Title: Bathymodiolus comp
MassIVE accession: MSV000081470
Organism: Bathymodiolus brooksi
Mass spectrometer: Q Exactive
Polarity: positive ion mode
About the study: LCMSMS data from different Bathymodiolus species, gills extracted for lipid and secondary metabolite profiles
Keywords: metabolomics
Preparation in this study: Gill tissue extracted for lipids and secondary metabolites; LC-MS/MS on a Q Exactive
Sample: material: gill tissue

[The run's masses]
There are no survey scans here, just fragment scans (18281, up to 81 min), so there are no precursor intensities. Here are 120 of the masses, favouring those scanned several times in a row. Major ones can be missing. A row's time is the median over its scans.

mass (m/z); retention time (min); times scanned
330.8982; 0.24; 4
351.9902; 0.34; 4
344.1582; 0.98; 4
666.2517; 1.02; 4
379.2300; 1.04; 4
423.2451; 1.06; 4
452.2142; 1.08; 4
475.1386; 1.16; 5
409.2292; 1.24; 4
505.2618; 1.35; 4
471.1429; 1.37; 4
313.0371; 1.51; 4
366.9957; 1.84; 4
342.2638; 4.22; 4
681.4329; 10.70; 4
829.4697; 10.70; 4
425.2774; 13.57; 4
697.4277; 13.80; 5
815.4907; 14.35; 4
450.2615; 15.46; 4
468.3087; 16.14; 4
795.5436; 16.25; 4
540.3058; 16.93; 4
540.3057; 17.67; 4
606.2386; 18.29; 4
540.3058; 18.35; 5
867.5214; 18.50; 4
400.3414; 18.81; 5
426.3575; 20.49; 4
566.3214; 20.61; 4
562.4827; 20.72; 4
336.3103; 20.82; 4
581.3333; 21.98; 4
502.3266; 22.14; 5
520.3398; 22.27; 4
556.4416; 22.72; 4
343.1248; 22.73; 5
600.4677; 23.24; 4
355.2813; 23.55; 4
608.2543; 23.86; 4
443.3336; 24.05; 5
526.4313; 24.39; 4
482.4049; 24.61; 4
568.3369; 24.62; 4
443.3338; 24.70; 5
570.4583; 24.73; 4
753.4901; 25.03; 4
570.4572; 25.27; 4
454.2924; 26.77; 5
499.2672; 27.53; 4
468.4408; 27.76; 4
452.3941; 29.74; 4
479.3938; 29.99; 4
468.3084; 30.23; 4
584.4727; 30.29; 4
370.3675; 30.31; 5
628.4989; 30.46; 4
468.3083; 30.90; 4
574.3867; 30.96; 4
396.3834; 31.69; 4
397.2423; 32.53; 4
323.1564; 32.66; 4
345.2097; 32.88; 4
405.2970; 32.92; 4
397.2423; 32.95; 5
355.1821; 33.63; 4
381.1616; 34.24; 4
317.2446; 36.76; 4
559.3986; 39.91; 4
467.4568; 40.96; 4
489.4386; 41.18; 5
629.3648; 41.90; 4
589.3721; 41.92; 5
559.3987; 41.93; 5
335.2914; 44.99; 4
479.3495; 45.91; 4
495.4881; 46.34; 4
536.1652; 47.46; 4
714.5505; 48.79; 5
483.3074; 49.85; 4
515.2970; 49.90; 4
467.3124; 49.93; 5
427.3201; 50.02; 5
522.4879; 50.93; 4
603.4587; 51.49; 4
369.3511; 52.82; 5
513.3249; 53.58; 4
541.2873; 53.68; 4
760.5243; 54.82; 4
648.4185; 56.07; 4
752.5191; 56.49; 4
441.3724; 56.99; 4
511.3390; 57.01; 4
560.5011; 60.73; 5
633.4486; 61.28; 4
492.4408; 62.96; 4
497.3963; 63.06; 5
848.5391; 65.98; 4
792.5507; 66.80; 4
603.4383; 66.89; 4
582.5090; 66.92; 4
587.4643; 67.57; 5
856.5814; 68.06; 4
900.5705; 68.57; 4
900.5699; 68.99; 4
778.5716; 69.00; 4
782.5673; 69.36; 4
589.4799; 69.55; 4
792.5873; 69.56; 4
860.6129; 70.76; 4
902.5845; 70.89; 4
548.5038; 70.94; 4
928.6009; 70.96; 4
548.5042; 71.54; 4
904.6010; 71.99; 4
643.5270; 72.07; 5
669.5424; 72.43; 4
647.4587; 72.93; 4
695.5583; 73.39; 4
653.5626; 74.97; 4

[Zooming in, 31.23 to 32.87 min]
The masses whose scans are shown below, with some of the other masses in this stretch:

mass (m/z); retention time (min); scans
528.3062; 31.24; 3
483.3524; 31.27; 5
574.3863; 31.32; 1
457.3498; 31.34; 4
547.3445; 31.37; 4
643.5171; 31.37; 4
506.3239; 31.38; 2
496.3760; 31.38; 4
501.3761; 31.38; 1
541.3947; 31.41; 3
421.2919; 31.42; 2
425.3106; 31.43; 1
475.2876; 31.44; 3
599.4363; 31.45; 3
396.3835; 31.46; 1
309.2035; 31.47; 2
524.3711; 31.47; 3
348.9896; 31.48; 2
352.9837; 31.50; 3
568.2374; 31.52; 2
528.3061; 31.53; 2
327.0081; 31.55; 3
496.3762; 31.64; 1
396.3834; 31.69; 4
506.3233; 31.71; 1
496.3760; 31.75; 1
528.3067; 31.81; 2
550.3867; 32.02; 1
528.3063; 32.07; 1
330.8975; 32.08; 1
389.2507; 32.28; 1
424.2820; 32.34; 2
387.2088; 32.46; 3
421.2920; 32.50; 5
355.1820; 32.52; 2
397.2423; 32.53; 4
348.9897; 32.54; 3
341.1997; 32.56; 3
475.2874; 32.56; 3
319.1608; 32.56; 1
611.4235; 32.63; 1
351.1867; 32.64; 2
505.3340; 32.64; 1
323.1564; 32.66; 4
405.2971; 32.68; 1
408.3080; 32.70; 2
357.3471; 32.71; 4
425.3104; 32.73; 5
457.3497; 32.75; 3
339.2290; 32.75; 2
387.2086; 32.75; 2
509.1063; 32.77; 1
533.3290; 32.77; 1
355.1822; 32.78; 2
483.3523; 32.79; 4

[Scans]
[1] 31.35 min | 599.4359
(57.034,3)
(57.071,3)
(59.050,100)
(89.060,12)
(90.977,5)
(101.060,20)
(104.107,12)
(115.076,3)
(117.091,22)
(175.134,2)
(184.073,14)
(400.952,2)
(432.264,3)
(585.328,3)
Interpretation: Tentatively CC(O)COC(C)COC(C)COC(C)COC(C)COCC(C)OCC(C)OCC(C)OCC(C)OCC(C)O or a related isomer (C30H62O11, [M+H]+). Confidence 0.52. Class: Organooxygen compounds.
Peak assignments: 117.091 C6H13O2+ | 101.060 C5H9O2+ | 89.060 C4H9O2+ | 59.050 C3H7O+

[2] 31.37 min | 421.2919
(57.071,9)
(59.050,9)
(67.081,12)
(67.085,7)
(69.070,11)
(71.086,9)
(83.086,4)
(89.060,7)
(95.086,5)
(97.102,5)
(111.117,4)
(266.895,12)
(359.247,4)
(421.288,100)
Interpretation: Fragments with one fitting formula: 111.117 C8H15+, 97.102 C7H13+, 95.086 C7H11+, 89.060 C4H9O2+, 83.086 C6H11+, 71.086 C5H11+, 69.070 C5H9+, 59.050 C3H7O+, 57.071 C4H9+. Often a marker: 89.060 (polyethylene glycol unit); isomers are possible.

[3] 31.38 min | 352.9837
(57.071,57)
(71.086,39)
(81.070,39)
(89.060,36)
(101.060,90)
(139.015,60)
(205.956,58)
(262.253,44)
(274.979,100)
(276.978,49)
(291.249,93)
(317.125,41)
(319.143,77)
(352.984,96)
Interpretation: Fragments with one fitting formula: 101.060 C5H9O2+, 89.060 C4H9O2+, 81.070 C6H9+, 71.086 C5H11+. Often a marker: 89.060 (polyethylene glycol unit); isomers are possible.

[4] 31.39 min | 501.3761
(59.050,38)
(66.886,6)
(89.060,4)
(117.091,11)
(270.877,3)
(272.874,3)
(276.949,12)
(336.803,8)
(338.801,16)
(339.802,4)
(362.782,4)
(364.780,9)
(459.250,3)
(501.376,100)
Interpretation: Fragments with one fitting formula: 117.091 C6H13O2+, 89.060 C4H9O2+.

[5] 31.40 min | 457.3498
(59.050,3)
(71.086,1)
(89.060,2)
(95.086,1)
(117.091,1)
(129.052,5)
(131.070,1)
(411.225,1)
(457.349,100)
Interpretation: Tentative composition C24H50NaO6+. This ion alone may not settle the call. Confidence 0.57.
Peak assignments: 457.349 precursor | 131.070 C6H11O3+ | 129.052 C4H10NaO3+ | 117.091 C6H13O2+ | 95.086 C7H11+ | 71.086 C5H11+ | 59.050 C3H7O+

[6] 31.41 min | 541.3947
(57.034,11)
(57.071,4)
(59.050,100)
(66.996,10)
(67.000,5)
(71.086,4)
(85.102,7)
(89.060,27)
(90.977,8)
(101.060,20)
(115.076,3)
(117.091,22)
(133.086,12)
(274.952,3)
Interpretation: Likely PPG (9), CC(O)COC(C)COC(C)COC(C)COC(C)COC(C)COC(C)COC(C)COC(C)CO or a close isomer (C27H56O10, [M+H]+). Confidence 0.77. Class: Organooxygen compounds.
Peak assignments: 133.086 C6H13O3+ | 117.091 C6H13O2+ | 101.060 C5H9O2+ | 89.060 C4H9O2+ | 85.102 C6H13+ | 59.050 C3H7O+ | 57.034 C3H5O+
Candidates for C27H56O10 [M+H]+, with the chance of each: 0.49 PPG (9), CC(O)COC(C)COC(C)COC(C)COC(C)COC(C)COC(C)COC(C)COC(C)CO | 0.51 none of these

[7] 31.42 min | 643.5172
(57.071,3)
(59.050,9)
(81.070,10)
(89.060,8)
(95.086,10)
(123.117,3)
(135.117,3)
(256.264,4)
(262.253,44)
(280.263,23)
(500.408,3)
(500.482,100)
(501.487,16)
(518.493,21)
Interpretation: Ion formula C36H72N2O5P+; adduct and structure open.

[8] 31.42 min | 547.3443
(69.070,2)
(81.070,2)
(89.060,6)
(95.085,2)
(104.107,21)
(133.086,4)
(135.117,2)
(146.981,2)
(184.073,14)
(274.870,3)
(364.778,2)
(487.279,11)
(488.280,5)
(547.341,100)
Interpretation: Fragments with one fitting formula: 104.107 C5H14NO+, 95.085 C7H11+, 89.060 C4H9O2+, 81.070 C6H9+, 69.070 C5H9+. Often a marker: 104.107 (choline), 89.060 (polyethylene glycol unit); isomers are possible.

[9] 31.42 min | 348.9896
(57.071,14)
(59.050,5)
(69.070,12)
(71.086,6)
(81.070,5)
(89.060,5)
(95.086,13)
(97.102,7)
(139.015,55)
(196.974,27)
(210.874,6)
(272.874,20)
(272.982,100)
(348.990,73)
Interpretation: Ion formula C9H18Cl3NaO4P+; adduct and structure open.

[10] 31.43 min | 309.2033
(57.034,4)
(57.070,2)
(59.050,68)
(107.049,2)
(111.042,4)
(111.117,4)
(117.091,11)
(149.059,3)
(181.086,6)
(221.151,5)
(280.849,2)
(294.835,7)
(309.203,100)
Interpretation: Tentatively 2,2,4-Trimethyl-1,3-pentadienol diisobutyrate, CC(C)C(=O)OCC(C)(C)C(OC(=O)C(C)C)C(C)C (C16H30O4, [M+Na]+). Confidence 0.52.
Peak assignments: 309.203 precursor | 221.151 C12H22NaO2+ (loss of C4H8O2) | 117.091 C6H13O2+ | 111.117 C8H15+ | 111.042 C4H8NaO2+ | 59.050 C3H7O+ | 57.034 C3H5O+
Candidates for C16H30O4 [M+Na]+, with the chance of each: 0.52 2,2,4-Trimethyl-1,3-pentadienol diisobutyrate, CC(C)C(=O)OCC(C)(C)C(OC(=O)C(C)C)C(C)C | 0.48 none of these

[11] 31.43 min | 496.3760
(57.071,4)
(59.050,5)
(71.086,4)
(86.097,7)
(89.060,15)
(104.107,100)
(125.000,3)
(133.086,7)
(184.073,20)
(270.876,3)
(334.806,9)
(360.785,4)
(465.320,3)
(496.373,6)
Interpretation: A weak lead: LPC O-17:0, C25H54NO6P, [M+H]+. Confidence 0.61.
Peak assignments: 496.373 precursor | 184.073 C5H15NO4P+ | 104.107 C5H14NO+ | 86.097 C5H12N+ | 59.050 C3H7O+

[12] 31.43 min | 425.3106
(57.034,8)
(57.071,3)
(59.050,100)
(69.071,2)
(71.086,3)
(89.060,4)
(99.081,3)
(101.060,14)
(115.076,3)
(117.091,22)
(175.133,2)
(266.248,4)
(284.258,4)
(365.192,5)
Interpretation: [M+H]+ of C21H44O8, probably PPG (7), CC(O)COC(C)COC(C)COC(C)COC(C)COC(C)COC(C)CO. Confidence 0.72. Class: Organooxygen compounds.
Peak assignments: 117.091 C6H13O2+ | 101.060 C5H9O2+ | 89.060 C4H9O2+ from *COC(C)CO | 59.050 C3H7O+ | 57.034 C3H5O+
Candidates for C21H44O8 [M+H]+, with the chance of each: 0.72 PPG (7), CC(O)COC(C)COC(C)COC(C)COC(C)COC(C)COC(C)CO | 0.28 none of these

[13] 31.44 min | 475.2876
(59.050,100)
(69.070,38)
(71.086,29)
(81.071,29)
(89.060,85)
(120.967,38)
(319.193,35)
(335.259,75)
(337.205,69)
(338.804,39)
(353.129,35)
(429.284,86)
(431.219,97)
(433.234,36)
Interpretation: Precursor loses CH2O2 to 429.284. Fragments with one fitting formula: 89.060 C4H9O2+, 71.086 C5H11+, 69.070 C5H9+. Often a marker: 89.060 (polyethylene glycol unit); isomers are possible.

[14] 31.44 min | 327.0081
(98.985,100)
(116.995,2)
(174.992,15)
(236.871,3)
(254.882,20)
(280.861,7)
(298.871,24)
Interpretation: Tentative composition C9H19Cl3O4P+.

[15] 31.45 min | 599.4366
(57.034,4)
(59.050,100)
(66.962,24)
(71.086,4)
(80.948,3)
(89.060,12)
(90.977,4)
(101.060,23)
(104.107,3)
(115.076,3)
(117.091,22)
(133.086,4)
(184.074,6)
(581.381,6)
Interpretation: Tentatively CC(O)COC(C)COC(C)COC(C)COC(C)COCC(C)OCC(C)OCC(C)OCC(C)OCC(C)O or a related isomer (C30H62O11, [M+H]+). Confidence 0.52. Class: Organooxygen compounds.
Peak assignments: 117.091 C6H13O2+ | 101.060 C5H9O2+ | 89.060 C4H9O2+ | 59.050 C3H7O+

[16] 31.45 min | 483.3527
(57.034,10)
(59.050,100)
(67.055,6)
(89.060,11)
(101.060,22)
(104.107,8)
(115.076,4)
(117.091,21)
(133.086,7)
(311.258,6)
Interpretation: Likely PPG (8), CC(O)COC(C)COC(C)COC(C)COC(C)COC(C)COC(C)COC(C)CO or a close isomer (C24H50O9, [M+H]+). Confidence 0.90. Class: Organooxygen compounds.
Peak assignments: 133.086 C6H13O3+ | 117.091 C6H13O2+ | 101.060 C5H9O2+ | 89.060 C4H9O2+ | 67.055 C5H7+ | 59.050 C3H7O+ | 57.034 C3H5O+
Candidates for C24H50O9 [M+H]+, with the chance of each: 0.22 PPG (8), CC(O)COC(C)COC(C)COC(C)COC(C)COC(C)COC(C)COC(C)CO | 0.12 CC(O)COC(C)COC(C)COC(C)COCC(C)OCC(C)OCC(C)OCC(C)O | 0.66 none of these

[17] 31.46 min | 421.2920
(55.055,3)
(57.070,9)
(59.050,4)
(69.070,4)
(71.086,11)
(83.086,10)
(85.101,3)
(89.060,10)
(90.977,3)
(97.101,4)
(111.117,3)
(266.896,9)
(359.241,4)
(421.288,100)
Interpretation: Fragments with one fitting formula: 111.117 C8H15+, 97.101 C7H13+, 89.060 C4H9O2+, 85.101 C6H13+, 83.086 C6H11+, 71.086 C5H11+, 69.070 C5H9+, 59.050 C3H7O+, 57.070 C4H9+, 55.055 C4H7+. Often a marker: 89.060 (polyethylene glycol unit); isomers are possible.

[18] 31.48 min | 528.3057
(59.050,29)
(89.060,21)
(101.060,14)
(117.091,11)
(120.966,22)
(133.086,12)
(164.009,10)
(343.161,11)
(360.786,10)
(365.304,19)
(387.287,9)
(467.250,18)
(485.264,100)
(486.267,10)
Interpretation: Ion formula C25H48NNaO7P+; adduct and structure open.

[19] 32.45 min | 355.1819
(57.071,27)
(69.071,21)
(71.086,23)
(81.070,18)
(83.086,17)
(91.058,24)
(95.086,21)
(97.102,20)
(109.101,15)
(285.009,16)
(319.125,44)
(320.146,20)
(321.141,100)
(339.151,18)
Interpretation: Precursor loses H2O + NH3 to 320.146. Fragments with one fitting formula: 109.101 C8H13+, 97.102 C7H13+, 95.086 C7H11+, 83.086 C6H11+, 81.070 C6H9+, 71.086 C5H11+, 69.071 C5H9+.

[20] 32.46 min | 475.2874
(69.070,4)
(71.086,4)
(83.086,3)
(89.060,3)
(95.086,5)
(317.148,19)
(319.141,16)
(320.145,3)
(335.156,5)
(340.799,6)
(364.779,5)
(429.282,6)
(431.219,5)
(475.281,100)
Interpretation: Fragments with one fitting formula: 95.086 C7H11+, 89.060 C4H9O2+, 83.086 C6H11+, 71.086 C5H11+, 69.070 C5H9+. Often a marker: 89.060 (polyethylene glycol unit); isomers are possible.

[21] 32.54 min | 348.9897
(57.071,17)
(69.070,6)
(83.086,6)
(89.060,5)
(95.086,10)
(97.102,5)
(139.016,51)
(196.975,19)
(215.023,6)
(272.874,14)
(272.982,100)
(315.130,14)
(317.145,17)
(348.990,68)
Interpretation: Ion formula C9H18Cl3NaO4P+; adduct and structure open.

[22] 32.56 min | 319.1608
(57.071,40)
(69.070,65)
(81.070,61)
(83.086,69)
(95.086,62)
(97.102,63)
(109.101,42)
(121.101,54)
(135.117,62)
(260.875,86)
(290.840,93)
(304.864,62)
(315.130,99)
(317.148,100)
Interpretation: Fragments with one fitting formula: 135.117 C10H15+, 109.101 C8H13+, 97.102 C7H13+, 95.086 C7H11+, 83.086 C6H11+, 81.070 C6H9+, 69.070 C5H9+.

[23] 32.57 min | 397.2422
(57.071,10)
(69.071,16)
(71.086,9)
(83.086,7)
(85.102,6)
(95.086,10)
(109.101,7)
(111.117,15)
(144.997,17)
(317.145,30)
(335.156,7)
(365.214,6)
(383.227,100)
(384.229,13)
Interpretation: Fragments with one fitting formula: 111.117 C8H15+, 109.101 C8H13+, 95.086 C7H11+, 85.102 C6H13+, 83.086 C6H11+, 71.086 C5H11+, 69.071 C5H9+.

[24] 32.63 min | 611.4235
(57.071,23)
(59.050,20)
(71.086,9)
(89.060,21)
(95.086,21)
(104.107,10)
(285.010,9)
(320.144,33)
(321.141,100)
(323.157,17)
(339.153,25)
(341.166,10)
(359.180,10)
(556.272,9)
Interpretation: Fragments with one fitting formula: 104.107 C5H14NO+, 95.086 C7H11+, 89.060 C4H9O2+, 71.086 C5H11+. Often a marker: 89.060 (polyethylene glycol unit); isomers are possible.

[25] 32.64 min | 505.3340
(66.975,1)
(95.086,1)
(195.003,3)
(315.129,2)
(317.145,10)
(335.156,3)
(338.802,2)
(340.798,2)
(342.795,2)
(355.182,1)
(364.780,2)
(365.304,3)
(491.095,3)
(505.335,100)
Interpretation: Tentative composition C24H50NaO9+. This ion alone may not settle the call.

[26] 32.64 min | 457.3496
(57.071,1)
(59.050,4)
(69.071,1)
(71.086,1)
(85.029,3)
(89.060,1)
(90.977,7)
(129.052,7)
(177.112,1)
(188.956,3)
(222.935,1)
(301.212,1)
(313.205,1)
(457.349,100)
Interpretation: Tentative composition C24H50NaO6+. Confidence 0.63.
Peak assignments: 457.349 precursor | 129.052 C4H10NaO3+ | 85.029 C4H5O2+ | 71.086 C5H11+ | 69.071 C5H9+ | 59.050 C3H7O+ | 57.071 C4H9+

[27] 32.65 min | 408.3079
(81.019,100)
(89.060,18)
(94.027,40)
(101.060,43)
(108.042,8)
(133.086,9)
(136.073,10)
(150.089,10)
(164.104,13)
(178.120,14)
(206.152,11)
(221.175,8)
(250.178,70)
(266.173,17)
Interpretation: Fragments with one fitting formula: 133.086 C6H13O3+, 101.060 C5H9O2+, 89.060 C4H9O2+. Often a marker: 89.060 (polyethylene glycol unit); isomers are possible.

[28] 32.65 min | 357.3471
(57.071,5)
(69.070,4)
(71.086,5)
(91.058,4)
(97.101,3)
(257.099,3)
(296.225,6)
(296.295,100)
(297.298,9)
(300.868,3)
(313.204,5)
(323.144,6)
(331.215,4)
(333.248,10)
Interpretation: Tentative composition C21H45N2O2+.

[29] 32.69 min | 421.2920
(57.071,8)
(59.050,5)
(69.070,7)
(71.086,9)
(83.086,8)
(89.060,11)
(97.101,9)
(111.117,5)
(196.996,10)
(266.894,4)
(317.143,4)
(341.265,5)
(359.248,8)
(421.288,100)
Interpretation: Fragments with one fitting formula: 111.117 C8H15+, 97.101 C7H13+, 89.060 C4H9O2+, 83.086 C6H11+, 71.086 C5H11+, 69.070 C5H9+, 59.050 C3H7O+, 57.071 C4H9+. Often a marker: 89.060 (polyethylene glycol unit); isomers are possible.

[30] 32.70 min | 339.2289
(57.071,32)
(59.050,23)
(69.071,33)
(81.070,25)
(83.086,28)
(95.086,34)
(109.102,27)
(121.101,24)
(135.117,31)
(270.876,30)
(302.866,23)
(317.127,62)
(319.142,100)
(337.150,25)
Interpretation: Ion formula C21H32NaO2+; adduct and structure open. This ion alone may not settle the call. Confidence 0.96.
Peak assignments: 135.117 C10H15+ | 121.101 C9H13+ | 109.102 C8H13+ | 95.086 C7H11+ | 83.086 C6H11+ | 81.070 C6H9+ | 69.071 C5H9+ | 59.050 C3H7O+ | 57.071 C4H9+

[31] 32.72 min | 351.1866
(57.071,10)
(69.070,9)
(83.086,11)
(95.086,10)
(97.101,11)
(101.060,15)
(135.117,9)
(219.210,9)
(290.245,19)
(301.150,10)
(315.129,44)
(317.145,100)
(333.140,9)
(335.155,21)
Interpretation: Fragments with one fitting formula: 135.117 C10H15+, 101.060 C5H9O2+, 97.101 C7H13+, 95.086 C7H11+, 83.086 C6H11+, 69.070 C5H9+.

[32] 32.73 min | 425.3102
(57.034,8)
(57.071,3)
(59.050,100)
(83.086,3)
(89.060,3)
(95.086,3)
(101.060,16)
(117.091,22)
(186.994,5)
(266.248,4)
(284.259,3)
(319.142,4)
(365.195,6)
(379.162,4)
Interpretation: [M+H]+ of C21H44O8, probably PPG (7), CC(O)COC(C)COC(C)COC(C)COC(C)COC(C)COC(C)CO. Confidence 0.71. Class: Organooxygen compounds.
Peak assignments: 117.091 C6H13O2+ | 101.060 C5H9O2+ | 59.050 C3H7O+ | 57.034 C3H5O+
Candidates for C21H44O8 [M+H]+, with the chance of each: 0.71 PPG (7), CC(O)COC(C)COC(C)COC(C)COC(C)COC(C)COC(C)CO | 0.29 none of these

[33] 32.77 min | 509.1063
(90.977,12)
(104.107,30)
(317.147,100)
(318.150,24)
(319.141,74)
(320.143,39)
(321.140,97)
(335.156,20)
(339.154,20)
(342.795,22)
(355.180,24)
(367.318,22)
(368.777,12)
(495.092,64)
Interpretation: Fragments with one fitting formula: 104.107 C5H14NO+. Often a marker: 104.107 (choline); isomers are possible.

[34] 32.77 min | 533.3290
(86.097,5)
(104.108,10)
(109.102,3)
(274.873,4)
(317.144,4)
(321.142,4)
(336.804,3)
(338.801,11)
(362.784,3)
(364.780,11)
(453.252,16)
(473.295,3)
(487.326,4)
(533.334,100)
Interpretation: Precursor loses CH2O2 to 487.326. Fragments with one fitting formula: 109.102 C8H13+, 104.108 C5H14NO+, 86.097 C5H12N+. Often a marker: 104.108 (choline), 86.097 (leucine or isoleucine immonium); isomers are possible.

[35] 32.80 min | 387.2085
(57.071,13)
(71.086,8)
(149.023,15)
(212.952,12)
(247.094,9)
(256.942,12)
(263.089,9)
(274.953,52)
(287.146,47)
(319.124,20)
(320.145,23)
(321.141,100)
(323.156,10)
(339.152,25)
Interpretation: Fragments with one fitting formula: 149.023 C8H5O3+, 71.086 C5H11+. Often a marker: 149.023 (phthalate); isomers are possible.

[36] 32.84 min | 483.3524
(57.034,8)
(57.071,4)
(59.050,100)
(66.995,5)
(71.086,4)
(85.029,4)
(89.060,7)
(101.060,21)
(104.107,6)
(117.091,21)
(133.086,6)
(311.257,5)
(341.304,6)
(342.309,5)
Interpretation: Likely PPG (8), CC(O)COC(C)COC(C)COC(C)COC(C)COC(C)COC(C)COC(C)CO or a close isomer (C24H50O9, [M+H]+). Confidence 0.80. Class: Organooxygen compounds.
Peak assignments: 133.086 C6H13O3+ | 117.091 C6H13O2+ | 101.060 C5H9O2+ | 89.060 C4H9O2+ | 71.086 C5H11+ | 59.050 C3H7O+ | 57.034 C3H5O+
Candidates for C24H50O9 [M+H]+, with the chance of each: 0.21 PPG (8), CC(O)COC(C)COC(C)COC(C)COC(C)COC(C)COC(C)COC(C)CO | 0.13 CC(O)COC(C)COC(C)COC(C)COCC(C)OCC(C)OCC(C)OCC(C)O | 0.66 none of these

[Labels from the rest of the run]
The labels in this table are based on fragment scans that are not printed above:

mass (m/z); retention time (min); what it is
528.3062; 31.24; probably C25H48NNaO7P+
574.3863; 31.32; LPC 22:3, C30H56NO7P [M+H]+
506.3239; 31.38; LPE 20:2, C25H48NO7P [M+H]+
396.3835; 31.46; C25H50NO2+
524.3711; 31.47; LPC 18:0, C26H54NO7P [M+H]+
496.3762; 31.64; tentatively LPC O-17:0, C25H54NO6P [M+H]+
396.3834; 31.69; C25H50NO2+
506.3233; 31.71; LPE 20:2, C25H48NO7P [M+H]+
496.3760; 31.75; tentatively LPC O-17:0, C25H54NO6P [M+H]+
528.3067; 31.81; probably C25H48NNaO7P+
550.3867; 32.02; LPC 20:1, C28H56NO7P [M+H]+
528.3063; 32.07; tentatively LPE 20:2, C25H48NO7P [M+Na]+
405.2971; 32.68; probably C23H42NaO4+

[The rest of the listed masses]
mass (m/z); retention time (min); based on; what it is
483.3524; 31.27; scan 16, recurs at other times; likely PPG (8) or an isomer, C24H50O9 [M+H]+, usually a lab contaminant (perhaps background, or a peak's tail)
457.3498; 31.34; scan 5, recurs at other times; tentatively C24H50NaO6+ (perhaps background, or a peak's tail)
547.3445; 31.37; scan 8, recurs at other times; unlabelled (perhaps background, or a peak's tail)
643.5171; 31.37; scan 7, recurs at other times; probably C36H72N2O5P+ (perhaps background, or a peak's tail)
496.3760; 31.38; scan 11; tentatively LPC O-17:0, C25H54NO6P [M+H]+
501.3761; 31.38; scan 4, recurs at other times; unlabelled (perhaps background, or a peak's tail)
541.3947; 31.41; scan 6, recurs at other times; likely PPG (9) or an isomer, C27H56O10 [M+H]+, usually a lab contaminant (perhaps background, or a peak's tail)
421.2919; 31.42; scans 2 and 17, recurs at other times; unlabelled (perhaps background, or a peak's tail)
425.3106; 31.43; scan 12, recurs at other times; likely PPG (7), C21H44O8 [M+H]+, usually a lab contaminant (perhaps background, or a peak's tail)
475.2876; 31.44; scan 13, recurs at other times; unlabelled (perhaps background, or a peak's tail)
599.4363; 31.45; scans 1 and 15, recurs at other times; tentatively CC(O)COC(C)COC(C)COC(C)COC(C)COCC(C)OCC(C)OCC(C)OCC(C)OCC(C)O or an isomer, C30H62O11 [M+H]+, usually a lab contaminant (perhaps background, or a peak's tail)
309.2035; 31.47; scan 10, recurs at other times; tentatively 2,2,4-Trimethyl-1,3-pentadienol diisobutyrate, C16H30O4 [M+Na]+, usually a lab contaminant (perhaps background, or a peak's tail)
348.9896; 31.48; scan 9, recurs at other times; probably C9H18Cl3NaO4P+ (perhaps background, or a peak's tail)
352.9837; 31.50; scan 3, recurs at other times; unlabelled (perhaps background, or a peak's tail)
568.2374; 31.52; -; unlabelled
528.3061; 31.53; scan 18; probably C25H48NNaO7P+
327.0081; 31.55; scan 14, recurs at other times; tentatively C9H19Cl3O4P+ (perhaps background, or a peak's tail)
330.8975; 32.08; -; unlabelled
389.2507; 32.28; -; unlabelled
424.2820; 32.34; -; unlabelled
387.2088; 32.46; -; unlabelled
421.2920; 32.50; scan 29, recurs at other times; unlabelled (perhaps background, or a peak's tail)
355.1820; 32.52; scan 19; unlabelled
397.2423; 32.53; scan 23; unlabelled
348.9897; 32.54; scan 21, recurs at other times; probably C9H18Cl3NaO4P+ (perhaps background, or a peak's tail)
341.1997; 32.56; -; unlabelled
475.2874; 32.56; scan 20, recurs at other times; unlabelled (perhaps background, or a peak's tail)
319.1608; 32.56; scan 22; unlabelled
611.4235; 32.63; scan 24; unlabelled
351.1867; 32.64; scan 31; unlabelled
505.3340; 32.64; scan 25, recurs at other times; tentatively C24H50NaO9+ (perhaps background, or a peak's tail)
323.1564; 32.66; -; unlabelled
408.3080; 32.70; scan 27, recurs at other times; unlabelled (perhaps background, or a peak's tail)
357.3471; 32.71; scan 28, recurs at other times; tentatively C21H45N2O2+ (perhaps background, or a peak's tail)
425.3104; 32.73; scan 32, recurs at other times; likely PPG (7), C21H44O8 [M+H]+, usually a lab contaminant (perhaps background, or a peak's tail)
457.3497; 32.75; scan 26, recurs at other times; tentatively C24H50NaO6+ (perhaps background, or a peak's tail)
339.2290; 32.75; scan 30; probably C21H32NaO2+
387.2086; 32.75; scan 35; unlabelled
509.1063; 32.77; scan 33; unlabelled
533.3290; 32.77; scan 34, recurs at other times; unlabelled (perhaps background, or a peak's tail)
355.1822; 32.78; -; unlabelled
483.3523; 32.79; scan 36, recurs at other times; likely PPG (8) or an isomer, C24H50O9 [M+H]+, usually a lab contaminant (perhaps background, or a peak's tail)